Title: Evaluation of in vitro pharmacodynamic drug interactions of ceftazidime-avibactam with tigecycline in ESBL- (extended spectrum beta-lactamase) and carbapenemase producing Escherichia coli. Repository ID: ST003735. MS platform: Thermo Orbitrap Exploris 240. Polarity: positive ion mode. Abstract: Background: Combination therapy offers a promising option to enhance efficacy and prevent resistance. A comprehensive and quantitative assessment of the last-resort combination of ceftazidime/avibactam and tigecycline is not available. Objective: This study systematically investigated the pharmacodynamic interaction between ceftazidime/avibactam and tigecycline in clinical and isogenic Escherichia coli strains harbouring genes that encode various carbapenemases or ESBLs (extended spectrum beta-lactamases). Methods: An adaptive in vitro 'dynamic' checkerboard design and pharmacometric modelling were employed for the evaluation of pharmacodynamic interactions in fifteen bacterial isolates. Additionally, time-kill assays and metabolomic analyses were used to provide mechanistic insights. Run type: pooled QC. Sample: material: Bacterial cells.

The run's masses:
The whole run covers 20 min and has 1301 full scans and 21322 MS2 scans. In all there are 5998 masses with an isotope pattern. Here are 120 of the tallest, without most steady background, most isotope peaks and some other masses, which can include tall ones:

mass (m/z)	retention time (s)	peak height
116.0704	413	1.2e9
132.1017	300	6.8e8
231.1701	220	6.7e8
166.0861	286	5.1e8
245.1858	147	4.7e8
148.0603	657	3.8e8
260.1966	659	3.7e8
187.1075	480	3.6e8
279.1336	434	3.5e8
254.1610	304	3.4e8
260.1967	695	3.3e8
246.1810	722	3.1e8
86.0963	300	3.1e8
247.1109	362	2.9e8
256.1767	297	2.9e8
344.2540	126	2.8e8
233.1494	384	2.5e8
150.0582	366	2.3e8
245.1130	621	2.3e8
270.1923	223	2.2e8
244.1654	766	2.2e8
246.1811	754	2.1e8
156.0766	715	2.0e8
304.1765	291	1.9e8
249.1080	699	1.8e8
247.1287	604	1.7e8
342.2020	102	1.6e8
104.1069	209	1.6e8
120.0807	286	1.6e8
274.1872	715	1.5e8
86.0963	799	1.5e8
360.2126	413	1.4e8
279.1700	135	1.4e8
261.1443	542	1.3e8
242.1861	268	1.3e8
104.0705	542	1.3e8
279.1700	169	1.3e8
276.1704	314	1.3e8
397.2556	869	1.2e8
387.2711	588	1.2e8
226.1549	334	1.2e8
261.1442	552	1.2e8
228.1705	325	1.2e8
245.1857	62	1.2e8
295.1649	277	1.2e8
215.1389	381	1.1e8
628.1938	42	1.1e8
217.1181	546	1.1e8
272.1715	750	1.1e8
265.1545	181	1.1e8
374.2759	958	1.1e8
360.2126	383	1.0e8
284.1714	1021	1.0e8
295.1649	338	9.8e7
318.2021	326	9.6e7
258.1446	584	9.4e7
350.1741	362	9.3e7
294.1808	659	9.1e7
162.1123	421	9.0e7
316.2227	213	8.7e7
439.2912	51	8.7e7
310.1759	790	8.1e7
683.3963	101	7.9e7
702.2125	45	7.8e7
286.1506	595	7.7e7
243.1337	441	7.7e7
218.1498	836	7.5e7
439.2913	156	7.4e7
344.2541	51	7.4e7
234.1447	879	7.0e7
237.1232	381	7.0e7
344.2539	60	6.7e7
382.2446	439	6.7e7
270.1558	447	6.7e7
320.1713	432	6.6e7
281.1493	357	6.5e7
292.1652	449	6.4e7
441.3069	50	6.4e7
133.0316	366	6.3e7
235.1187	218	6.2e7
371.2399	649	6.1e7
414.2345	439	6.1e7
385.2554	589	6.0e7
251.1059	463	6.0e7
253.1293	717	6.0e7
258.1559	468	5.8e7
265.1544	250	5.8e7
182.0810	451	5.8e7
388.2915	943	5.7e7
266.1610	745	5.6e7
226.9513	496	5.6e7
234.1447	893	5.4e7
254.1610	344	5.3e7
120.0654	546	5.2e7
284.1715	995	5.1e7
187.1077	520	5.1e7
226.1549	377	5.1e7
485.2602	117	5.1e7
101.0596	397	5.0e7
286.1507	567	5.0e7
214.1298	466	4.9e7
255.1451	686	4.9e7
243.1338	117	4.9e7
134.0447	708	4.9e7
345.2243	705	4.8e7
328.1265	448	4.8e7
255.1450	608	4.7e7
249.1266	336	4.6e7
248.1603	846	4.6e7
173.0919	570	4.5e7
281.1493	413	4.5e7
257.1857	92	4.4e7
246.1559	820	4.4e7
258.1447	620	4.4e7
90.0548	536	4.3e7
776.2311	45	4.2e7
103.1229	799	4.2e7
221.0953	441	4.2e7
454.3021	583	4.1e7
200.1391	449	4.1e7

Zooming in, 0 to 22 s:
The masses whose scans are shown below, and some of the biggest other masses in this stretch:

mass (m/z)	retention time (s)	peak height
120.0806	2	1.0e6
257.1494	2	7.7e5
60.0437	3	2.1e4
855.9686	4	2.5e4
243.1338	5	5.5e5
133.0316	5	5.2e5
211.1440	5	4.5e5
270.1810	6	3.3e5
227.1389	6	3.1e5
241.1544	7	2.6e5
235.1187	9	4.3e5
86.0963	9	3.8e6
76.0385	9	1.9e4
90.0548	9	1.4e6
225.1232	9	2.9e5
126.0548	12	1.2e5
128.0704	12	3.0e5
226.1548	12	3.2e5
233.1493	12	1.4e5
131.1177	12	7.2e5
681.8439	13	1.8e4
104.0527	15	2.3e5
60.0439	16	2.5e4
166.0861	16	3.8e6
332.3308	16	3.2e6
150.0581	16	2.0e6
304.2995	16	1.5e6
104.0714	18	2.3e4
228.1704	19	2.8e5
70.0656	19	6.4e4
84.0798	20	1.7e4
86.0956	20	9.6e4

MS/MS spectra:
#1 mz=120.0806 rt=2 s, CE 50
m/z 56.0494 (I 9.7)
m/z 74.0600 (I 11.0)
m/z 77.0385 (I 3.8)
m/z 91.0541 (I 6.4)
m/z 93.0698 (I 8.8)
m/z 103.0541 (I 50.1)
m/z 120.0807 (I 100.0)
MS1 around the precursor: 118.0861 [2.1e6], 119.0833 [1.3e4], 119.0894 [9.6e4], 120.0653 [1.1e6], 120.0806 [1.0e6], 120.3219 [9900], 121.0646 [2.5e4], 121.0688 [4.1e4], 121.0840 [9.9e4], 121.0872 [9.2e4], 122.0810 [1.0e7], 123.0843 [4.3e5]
Ion formula C8H10N+; adduct and structure open. Possibly formed in the source. (p = 1.00).
Annotated peaks:
  56.0494 C3H6N+
  77.0385 C6H5+
  91.0541 C7H7+
  93.0698 C7H9+
  103.0541 C8H7+
  120.0807 C8H10N+ (precursor)

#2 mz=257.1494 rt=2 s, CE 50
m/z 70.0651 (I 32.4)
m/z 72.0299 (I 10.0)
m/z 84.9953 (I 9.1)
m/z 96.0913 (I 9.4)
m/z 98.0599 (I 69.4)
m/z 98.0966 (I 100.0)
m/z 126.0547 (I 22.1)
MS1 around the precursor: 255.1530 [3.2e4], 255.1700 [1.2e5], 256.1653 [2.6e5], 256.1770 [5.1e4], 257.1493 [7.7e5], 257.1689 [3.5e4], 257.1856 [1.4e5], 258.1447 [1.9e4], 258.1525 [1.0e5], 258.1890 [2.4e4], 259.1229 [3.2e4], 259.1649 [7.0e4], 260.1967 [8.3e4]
C12H21N2O4+; most likely C12H20N2O4 as [M+H]+. No structure assigned. (p = 0.75). Class: Carboxylic acids and derivatives.
Possible structures for C12H20N2O4 [M+H]+ (probability):
  CCC(C)C(NC(=O)CN1CCCC1=O)C(=O)O: 10%
  CC(C)CC(NC(=O)C1CCCN1C=O)C(=O)O (in silico): 6%
  CCC(C)C(NC(=O)C1CCCN1C=O)C(=O)O (in silico): 5%
  CC(C)CC(NC(=O)CN1CCCC1=O)C(=O)O: 3%
  other: 76%
Annotated peaks:
  70.0651 C4H8N+
  98.0599 C5H8NO+
  98.0966 C6H12N+
  126.0547 C6H8NO2+

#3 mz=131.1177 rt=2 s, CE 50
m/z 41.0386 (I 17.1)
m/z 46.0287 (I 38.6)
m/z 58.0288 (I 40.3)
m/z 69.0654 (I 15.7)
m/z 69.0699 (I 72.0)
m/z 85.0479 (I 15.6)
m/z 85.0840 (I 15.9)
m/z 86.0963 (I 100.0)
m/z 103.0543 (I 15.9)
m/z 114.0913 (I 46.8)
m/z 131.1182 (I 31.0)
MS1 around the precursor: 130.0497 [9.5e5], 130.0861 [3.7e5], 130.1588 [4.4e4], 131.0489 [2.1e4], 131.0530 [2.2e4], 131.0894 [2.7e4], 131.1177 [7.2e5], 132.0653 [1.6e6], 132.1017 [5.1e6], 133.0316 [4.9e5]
C6H15N2O+; most likely C6H14N2O as [M+H]+. No structure assigned. (p = 0.94).
Possible structures for C6H14N2O [M+H]+ (probability):
  N-(5-aminopentyl)formamide, NCCCCCNC=O: 45%
  other: 55%
Annotated peaks:
  41.0386 C3H5+
  46.0287 CH4NO+
  58.0288 C2H4NO+
  69.0699 C5H9+
  86.0963 C5H12N+
  114.0913 C6H12NO+
  131.1182 C6H15N2O+ (precursor)

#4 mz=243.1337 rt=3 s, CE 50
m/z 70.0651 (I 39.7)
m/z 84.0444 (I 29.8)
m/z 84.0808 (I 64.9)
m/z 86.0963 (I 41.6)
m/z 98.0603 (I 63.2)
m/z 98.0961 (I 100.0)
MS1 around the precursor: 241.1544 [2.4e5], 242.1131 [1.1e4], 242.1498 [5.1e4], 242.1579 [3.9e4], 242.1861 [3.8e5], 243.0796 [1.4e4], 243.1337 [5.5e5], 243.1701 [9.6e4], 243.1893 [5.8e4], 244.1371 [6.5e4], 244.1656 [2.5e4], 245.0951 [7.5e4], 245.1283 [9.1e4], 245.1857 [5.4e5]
Ion formula C11H19N2O4+; adduct and structure open. (p = 0.99).
Annotated peaks:
  70.0651 C4H8N+
  84.0444 C4H6NO+
  84.0808 C5H10N+
  86.0963 C5H12N+
  98.0603 C5H8NO+
  98.0961 C6H12N+

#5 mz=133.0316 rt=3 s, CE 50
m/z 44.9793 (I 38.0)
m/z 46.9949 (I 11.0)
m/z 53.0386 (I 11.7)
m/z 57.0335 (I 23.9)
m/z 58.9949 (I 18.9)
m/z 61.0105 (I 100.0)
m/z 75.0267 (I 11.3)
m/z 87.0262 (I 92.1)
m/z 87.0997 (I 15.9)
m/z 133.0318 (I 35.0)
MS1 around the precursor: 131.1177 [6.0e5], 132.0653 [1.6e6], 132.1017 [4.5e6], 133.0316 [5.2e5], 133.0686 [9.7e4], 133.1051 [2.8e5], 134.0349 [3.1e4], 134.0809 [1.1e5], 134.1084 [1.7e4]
Ion formula C5H9O2S+; adduct and structure open. (p = 1.00).
Annotated peaks:
  44.9793 CHS+
  46.9949 CH3S+
  53.0386 C4H5+
  57.0335 C3H5O+
  58.9949 C2H3S+
  61.0105 C2H5S+
  75.0267 C3H7S+
  87.0262 C4H7S+
  133.0318 C5H9O2S+ (precursor)

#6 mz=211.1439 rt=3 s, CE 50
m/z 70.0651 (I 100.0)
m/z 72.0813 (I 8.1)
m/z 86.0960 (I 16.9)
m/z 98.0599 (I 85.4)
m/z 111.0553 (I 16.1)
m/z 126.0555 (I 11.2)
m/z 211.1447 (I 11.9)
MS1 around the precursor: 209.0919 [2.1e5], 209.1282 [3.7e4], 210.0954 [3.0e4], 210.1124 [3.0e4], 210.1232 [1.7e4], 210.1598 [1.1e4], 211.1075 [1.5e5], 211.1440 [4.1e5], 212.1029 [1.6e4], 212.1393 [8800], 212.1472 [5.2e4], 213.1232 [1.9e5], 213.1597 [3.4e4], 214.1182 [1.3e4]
Ion formula C11H19N2O2+; adduct and structure open. (p = 1.00).
Annotated peaks:
  70.0651 C4H8N+
  72.0813 C4H10N+
  86.0960 C5H12N+
  98.0599 C5H8NO+
  111.0553 C5H7N2O+
  126.0555 C6H8NO2+
  211.1447 C11H19N2O2+ (precursor)

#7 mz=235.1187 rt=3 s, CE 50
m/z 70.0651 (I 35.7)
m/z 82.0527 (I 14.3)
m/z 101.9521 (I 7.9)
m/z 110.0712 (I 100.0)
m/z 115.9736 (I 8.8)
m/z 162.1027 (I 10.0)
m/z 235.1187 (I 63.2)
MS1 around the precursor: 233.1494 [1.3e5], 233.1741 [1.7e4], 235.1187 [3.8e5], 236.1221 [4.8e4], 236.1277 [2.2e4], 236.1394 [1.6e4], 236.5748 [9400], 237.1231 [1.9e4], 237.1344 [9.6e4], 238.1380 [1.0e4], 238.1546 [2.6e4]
Ion formula C11H15N4O2+; adduct and structure open. (p = 1.00).
Annotated peaks:
  70.0651 C4H8N+
  110.0712 C5H8N3+
  162.1027 C9H12N3+
  235.1187 C11H15N4O2+ (precursor)

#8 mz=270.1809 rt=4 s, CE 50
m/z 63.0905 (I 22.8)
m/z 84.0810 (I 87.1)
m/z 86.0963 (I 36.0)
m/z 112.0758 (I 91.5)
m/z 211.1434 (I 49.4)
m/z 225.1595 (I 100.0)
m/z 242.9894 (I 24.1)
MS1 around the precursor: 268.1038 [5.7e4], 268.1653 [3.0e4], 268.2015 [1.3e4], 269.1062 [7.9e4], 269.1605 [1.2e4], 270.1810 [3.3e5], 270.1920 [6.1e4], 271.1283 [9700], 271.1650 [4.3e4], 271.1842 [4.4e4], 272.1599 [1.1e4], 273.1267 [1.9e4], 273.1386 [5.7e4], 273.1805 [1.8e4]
Ion formula probably C13H24N3O3+. (p = 0.58).
Annotated peaks:
  84.0810 C5H10N+
  86.0963 C5H12N+
  112.0758 C6H10NO+
  211.1434 C11H19N2O2+
  225.1595 C12H21N2O2+

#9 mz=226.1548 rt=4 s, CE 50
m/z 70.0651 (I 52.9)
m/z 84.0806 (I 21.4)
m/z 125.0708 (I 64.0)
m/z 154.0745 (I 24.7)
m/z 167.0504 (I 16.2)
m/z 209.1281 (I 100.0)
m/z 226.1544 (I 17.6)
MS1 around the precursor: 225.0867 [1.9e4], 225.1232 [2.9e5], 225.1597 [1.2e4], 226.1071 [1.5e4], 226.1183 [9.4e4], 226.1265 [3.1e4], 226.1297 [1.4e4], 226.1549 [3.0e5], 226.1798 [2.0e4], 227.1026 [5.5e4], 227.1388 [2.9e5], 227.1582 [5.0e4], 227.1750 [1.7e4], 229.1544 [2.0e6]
C11H20N3O2+; most likely C11H19N3O2 as [M+H]+. No structure assigned. (p = 0.82).
Annotated peaks:
  70.0651 C4H8N+
  84.0806 C5H10N+
  125.0708 C6H9N2O+
  154.0745 C7H10N2O2+•
  209.1281 C11H17N2O2+
  226.1544 C11H20N3O2+ (precursor)

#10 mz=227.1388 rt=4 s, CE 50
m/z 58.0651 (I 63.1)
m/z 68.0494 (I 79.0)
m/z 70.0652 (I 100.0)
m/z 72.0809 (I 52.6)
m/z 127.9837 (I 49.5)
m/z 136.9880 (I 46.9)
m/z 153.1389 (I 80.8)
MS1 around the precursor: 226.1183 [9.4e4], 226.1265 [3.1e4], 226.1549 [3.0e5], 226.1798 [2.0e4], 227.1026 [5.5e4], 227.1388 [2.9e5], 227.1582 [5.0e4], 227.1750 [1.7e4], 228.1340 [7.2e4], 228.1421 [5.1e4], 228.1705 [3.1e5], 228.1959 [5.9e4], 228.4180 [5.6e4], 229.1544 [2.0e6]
C11H19N2O3+; most likely C11H18N2O3 as [M+H]+. No structure assigned. (p = 0.93).
Annotated peaks:
  58.0651 C3H8N+
  68.0494 C4H6N+
  70.0652 C4H8N+
  72.0809 C4H10N+
  153.1389 C9H17N2+

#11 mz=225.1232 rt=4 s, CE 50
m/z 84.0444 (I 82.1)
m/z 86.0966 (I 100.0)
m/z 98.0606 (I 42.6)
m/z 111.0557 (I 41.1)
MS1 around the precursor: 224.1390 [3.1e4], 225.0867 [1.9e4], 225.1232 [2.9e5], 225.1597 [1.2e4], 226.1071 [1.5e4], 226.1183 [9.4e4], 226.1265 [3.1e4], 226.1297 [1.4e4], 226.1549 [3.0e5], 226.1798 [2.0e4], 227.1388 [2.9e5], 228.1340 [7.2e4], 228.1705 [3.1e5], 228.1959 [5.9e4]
Ion formula C11H17N2O3+; adduct and structure open. (p = 0.99).
Annotated peaks:
  84.0444 C4H6NO+
  86.0966 C5H12N+
  98.0606 C5H8NO+
  111.0557 C5H7N2O+

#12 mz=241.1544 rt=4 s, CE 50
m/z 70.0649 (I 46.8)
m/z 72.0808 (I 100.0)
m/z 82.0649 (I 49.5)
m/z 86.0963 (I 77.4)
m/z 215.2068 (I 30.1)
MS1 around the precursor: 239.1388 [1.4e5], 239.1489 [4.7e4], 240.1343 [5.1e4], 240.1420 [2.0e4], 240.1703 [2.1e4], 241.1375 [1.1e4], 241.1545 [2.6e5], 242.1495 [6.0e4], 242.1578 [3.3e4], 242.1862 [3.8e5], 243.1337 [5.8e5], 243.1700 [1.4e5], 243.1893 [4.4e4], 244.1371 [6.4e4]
Ion formula C12H21N2O3+; adduct and structure open. (p = 1.00). Class: Carboxylic acids and derivatives.
Annotated peaks:
  70.0649 C4H8N+
  72.0808 C4H10N+
  82.0649 C5H8N+
  86.0963 C5H12N+

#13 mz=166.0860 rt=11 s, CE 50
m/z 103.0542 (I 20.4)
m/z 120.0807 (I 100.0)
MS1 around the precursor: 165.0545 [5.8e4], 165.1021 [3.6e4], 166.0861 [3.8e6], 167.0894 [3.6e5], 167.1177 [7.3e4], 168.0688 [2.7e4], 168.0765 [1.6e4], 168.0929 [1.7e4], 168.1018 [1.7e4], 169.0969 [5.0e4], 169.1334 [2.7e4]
Putatively Phenylalanine (C9H11NO2, [M+H]+): NC(Cc1ccccc1)C(=O)O.
Annotated peaks:
  103.0542 C8H7+
  120.0807 C8H10N+

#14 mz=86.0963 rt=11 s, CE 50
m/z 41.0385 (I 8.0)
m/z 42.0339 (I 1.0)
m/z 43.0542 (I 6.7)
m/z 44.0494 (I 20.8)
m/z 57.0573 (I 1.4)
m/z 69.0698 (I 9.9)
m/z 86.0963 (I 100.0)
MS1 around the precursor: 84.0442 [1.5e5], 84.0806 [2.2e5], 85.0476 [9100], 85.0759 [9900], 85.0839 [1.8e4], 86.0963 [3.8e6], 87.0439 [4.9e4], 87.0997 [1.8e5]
Ion formula C5H12N+; adduct and structure open. Possibly formed in the source. (p = 1.00).
Annotated peaks:
  41.0385 C3H5+
  42.0339 C2H4N+
  43.0542 C3H7+
  44.0494 C2H6N+
  69.0698 C5H9+
  86.0963 C5H12N+ (precursor)

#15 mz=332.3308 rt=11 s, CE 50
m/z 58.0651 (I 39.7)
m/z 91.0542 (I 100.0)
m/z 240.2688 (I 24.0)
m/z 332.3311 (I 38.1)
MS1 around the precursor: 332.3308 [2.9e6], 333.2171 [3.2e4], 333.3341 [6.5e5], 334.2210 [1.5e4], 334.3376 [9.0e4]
[M]+ of C23H42N: Benzyl-dimethyl-tetradecylammonium, CCCCCCCCCCCCCC[N+](C)(C)Cc1ccccc1, or an isomer much like it. (p = 0.97).
Annotated peaks:
  58.0651 C3H8N+
  91.0542 C7H7+
  240.2688 C16H34N+
  332.3311 C23H42N+ (precursor)

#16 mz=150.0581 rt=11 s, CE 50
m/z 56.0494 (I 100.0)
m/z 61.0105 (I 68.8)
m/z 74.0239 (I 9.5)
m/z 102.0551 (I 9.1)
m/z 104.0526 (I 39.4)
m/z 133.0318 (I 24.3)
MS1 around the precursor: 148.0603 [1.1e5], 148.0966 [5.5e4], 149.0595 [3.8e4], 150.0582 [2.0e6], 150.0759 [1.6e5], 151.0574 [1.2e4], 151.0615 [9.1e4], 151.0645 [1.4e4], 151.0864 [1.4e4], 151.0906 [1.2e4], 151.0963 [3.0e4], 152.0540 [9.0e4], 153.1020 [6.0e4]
Level 2: Methionine | C5H11NO2S | [M+H]+ | CSCCC(N)C(=O)O.
Annotated peaks:
  56.0494 C3H6N+
  61.0105 C2H5S+
  102.0551 C4H8NO2+
  104.0526 C4H10NS+
  133.0318 C5H9O2S+

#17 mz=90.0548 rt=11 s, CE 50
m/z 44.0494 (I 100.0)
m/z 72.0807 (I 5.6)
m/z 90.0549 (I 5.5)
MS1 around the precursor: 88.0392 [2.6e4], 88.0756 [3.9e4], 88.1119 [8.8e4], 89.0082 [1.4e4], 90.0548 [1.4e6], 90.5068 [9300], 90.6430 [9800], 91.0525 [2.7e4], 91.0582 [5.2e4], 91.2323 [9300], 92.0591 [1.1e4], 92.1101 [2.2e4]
Ion formula C3H8NO2+; adduct and structure open. (p = 1.00).
Possible structures for C3H7NO2 [M+H]+ (probability):
  Alanine, CC(N)C(=O)O: 5%
  Sarcosine, CNCC(=O)O: 4%
  beta-Alanine, NCCC(=O)O: 3%
  other: 88%
Annotated peaks:
  44.0494 C2H6N+
  90.0549 C3H8NO2+ (precursor)

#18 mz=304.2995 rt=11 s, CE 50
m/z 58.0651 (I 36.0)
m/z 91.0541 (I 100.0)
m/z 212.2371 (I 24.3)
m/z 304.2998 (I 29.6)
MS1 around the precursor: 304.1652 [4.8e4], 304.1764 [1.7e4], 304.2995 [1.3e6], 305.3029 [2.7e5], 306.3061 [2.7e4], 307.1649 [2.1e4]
Ion formula C21H38N+; adduct and structure open. (p = 1.00). Class: Benzene and substituted derivatives.
Annotated peaks:
  58.0651 C3H8N+
  91.0541 C7H7+
  212.2371 C14H30N+
  304.2998 C21H38N+ (precursor)

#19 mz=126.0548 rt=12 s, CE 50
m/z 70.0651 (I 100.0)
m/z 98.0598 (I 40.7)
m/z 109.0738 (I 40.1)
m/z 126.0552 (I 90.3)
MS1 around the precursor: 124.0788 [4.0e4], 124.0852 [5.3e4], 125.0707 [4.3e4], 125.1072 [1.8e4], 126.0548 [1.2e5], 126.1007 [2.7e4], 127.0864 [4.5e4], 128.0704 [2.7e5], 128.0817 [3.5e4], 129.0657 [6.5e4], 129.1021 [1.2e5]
Ion formula C6H8NO2+; adduct and structure open. (p = 0.99).
Annotated peaks:
  70.0651 C4H8N+
  98.0598 C5H8NO+
  126.0552 C6H8NO2+ (precursor)

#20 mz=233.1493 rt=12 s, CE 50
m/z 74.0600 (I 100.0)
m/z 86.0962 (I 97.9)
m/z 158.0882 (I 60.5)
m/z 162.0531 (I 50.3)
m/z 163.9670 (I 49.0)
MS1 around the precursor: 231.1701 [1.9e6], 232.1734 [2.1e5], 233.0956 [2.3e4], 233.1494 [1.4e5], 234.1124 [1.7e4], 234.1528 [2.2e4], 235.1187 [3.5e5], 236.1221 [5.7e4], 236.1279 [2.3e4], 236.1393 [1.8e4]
Ion formula C10H21N2O4+; adduct and structure open. (p = 0.96). Class: Carboxylic acids and derivatives.
Possible structures for C10H20N2O4 [M+H]+ (probability):
  Thr-Ile, CCC(C)C(NC(=O)C(N)C(C)O)C(=O)O: 10%
  other: 90%
Annotated peaks:
  74.0600 C3H8NO+
  86.0962 C5H12N+

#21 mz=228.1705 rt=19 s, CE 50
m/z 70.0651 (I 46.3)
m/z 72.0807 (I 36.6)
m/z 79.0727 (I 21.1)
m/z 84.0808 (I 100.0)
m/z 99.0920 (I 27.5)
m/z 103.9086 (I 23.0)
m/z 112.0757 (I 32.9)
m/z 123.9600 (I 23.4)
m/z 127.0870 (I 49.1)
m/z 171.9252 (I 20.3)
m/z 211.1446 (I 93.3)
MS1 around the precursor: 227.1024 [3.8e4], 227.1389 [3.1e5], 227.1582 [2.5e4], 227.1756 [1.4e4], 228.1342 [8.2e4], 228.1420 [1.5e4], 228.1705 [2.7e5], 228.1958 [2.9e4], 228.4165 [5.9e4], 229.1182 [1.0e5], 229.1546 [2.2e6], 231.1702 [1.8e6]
Ion formula C11H22N3O2+; adduct and structure open. (p = 0.97).
Annotated peaks:
  70.0651 C4H8N+
  72.0807 C4H10N+
  84.0808 C5H10N+
  99.0920 C5H11N2+
  112.0757 C6H10NO+
  127.0870 C6H11N2O+
  211.1446 C11H19N2O2+

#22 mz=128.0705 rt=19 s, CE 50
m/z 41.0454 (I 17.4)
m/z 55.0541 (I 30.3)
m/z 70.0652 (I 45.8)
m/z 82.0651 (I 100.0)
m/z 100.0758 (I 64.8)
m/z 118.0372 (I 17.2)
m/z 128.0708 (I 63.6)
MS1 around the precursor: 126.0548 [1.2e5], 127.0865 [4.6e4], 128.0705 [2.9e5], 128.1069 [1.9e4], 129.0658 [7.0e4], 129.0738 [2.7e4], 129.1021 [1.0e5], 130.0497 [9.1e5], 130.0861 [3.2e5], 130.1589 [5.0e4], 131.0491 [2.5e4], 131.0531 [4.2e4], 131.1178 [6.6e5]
Ion formula C6H10NO2+; adduct and structure open. (p = 0.99).
Possible structures for C6H9NO2 [M+H]+ (probability):
  5,6,7,7a-tetrahydro-3H-pyrrolo[1,2-c][1,3]oxazol-1-one, O=C1OCN2CCCC12: 21%
  other: 79%
Annotated peaks:
  55.0541 C4H7+
  70.0652 C4H8N+
  82.0651 C5H8N+
  100.0758 C5H10NO+
  128.0708 C6H10NO2+ (precursor)

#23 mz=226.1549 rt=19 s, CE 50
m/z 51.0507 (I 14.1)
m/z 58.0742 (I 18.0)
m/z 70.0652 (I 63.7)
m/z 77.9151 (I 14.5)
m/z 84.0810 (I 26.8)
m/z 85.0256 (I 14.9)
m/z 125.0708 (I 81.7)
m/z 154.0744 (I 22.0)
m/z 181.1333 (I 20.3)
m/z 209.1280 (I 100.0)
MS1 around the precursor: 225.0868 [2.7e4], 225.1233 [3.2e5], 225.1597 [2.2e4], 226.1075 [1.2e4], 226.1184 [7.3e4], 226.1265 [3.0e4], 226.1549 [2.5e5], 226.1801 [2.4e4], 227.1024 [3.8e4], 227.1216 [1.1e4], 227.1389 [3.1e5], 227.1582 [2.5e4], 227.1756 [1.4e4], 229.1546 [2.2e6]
C11H20N3O2+; most likely C11H19N3O2 as [M+H]+. No structure assigned. (p = 0.81).
Annotated peaks:
  70.0652 C4H8N+
  84.0810 C5H10N+
  125.0708 C6H9N2O+
  154.0744 C7H10N2O2+•
  181.1333 C10H17N2O+
  209.1280 C11H17N2O2+

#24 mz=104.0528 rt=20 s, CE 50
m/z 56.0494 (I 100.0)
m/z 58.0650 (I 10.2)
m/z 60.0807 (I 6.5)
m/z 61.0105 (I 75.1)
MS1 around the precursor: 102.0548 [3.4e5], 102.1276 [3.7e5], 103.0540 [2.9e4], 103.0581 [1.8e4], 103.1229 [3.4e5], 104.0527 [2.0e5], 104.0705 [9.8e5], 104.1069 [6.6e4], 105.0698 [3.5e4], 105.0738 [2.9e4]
Ion formula C4H10NS+; adduct and structure open. Possibly formed in the source. (p = 1.00).
Annotated peaks:
  56.0494 C3H6N+
  58.0650 C3H8N+
  60.0807 C3H10N+
  61.0105 C2H5S+

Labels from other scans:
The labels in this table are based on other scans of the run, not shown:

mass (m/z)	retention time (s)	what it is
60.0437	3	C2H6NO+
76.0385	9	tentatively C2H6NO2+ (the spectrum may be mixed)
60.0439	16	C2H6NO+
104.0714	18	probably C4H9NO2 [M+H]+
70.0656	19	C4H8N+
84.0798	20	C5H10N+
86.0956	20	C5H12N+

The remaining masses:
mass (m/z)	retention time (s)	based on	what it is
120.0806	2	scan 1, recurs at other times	C8H10N+ (perhaps background, or a peak's tail)
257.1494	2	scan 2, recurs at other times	probably C12H20N2O4 [M+H]+ (perhaps background, or a peak's tail)
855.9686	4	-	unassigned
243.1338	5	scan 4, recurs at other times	C11H19N2O4+ (perhaps background, or a peak's tail)
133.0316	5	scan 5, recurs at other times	C5H9O2S+ (perhaps background, or a peak's tail)
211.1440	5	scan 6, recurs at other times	C11H19N2O2+ (perhaps background, or a peak's tail)
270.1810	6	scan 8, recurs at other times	tentatively C13H24N3O3+ (perhaps background, or a peak's tail)
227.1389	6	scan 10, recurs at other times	probably C11H18N2O3 [M+H]+ (perhaps background, or a peak's tail)
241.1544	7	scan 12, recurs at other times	C12H21N2O3+ (perhaps background, or a peak's tail)
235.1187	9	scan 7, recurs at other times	C11H15N4O2+ (perhaps background, or a peak's tail)
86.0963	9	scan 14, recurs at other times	C5H12N+ (perhaps background, or a peak's tail)
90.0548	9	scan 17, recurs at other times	C3H8NO2+ (perhaps background, or a peak's tail)
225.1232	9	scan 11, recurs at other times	C11H17N2O3+ (perhaps background, or a peak's tail)
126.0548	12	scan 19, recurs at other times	C6H8NO2+ (perhaps background, or a peak's tail)
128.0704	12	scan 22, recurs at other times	C6H10NO2+ (perhaps background, or a peak's tail)
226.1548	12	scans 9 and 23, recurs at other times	probably C11H19N3O2 [M+H]+ (perhaps background, or a peak's tail)
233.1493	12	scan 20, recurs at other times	C10H21N2O4+ (perhaps background, or a peak's tail)
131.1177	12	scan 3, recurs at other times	probably C6H14N2O [M+H]+ (perhaps background, or a peak's tail)
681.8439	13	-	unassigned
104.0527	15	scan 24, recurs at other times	C4H10NS+ (perhaps background, or a peak's tail)
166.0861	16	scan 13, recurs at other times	putatively Phenylalanine, C9H11NO2 [M+H]+ (perhaps background, or a peak's tail)
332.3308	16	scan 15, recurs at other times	Benzyl-dimethyl-tetradecylammonium or an isomer, C23H42N [M]+, usually a lab contaminant (perhaps background, or a peak's tail)
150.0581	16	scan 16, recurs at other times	putatively Methionine, C5H11NO2S [M+H]+ (perhaps background, or a peak's tail)
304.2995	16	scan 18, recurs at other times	C21H38N+ (perhaps background, or a peak's tail)
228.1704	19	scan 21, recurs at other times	C11H22N3O2+ (perhaps background, or a peak's tail)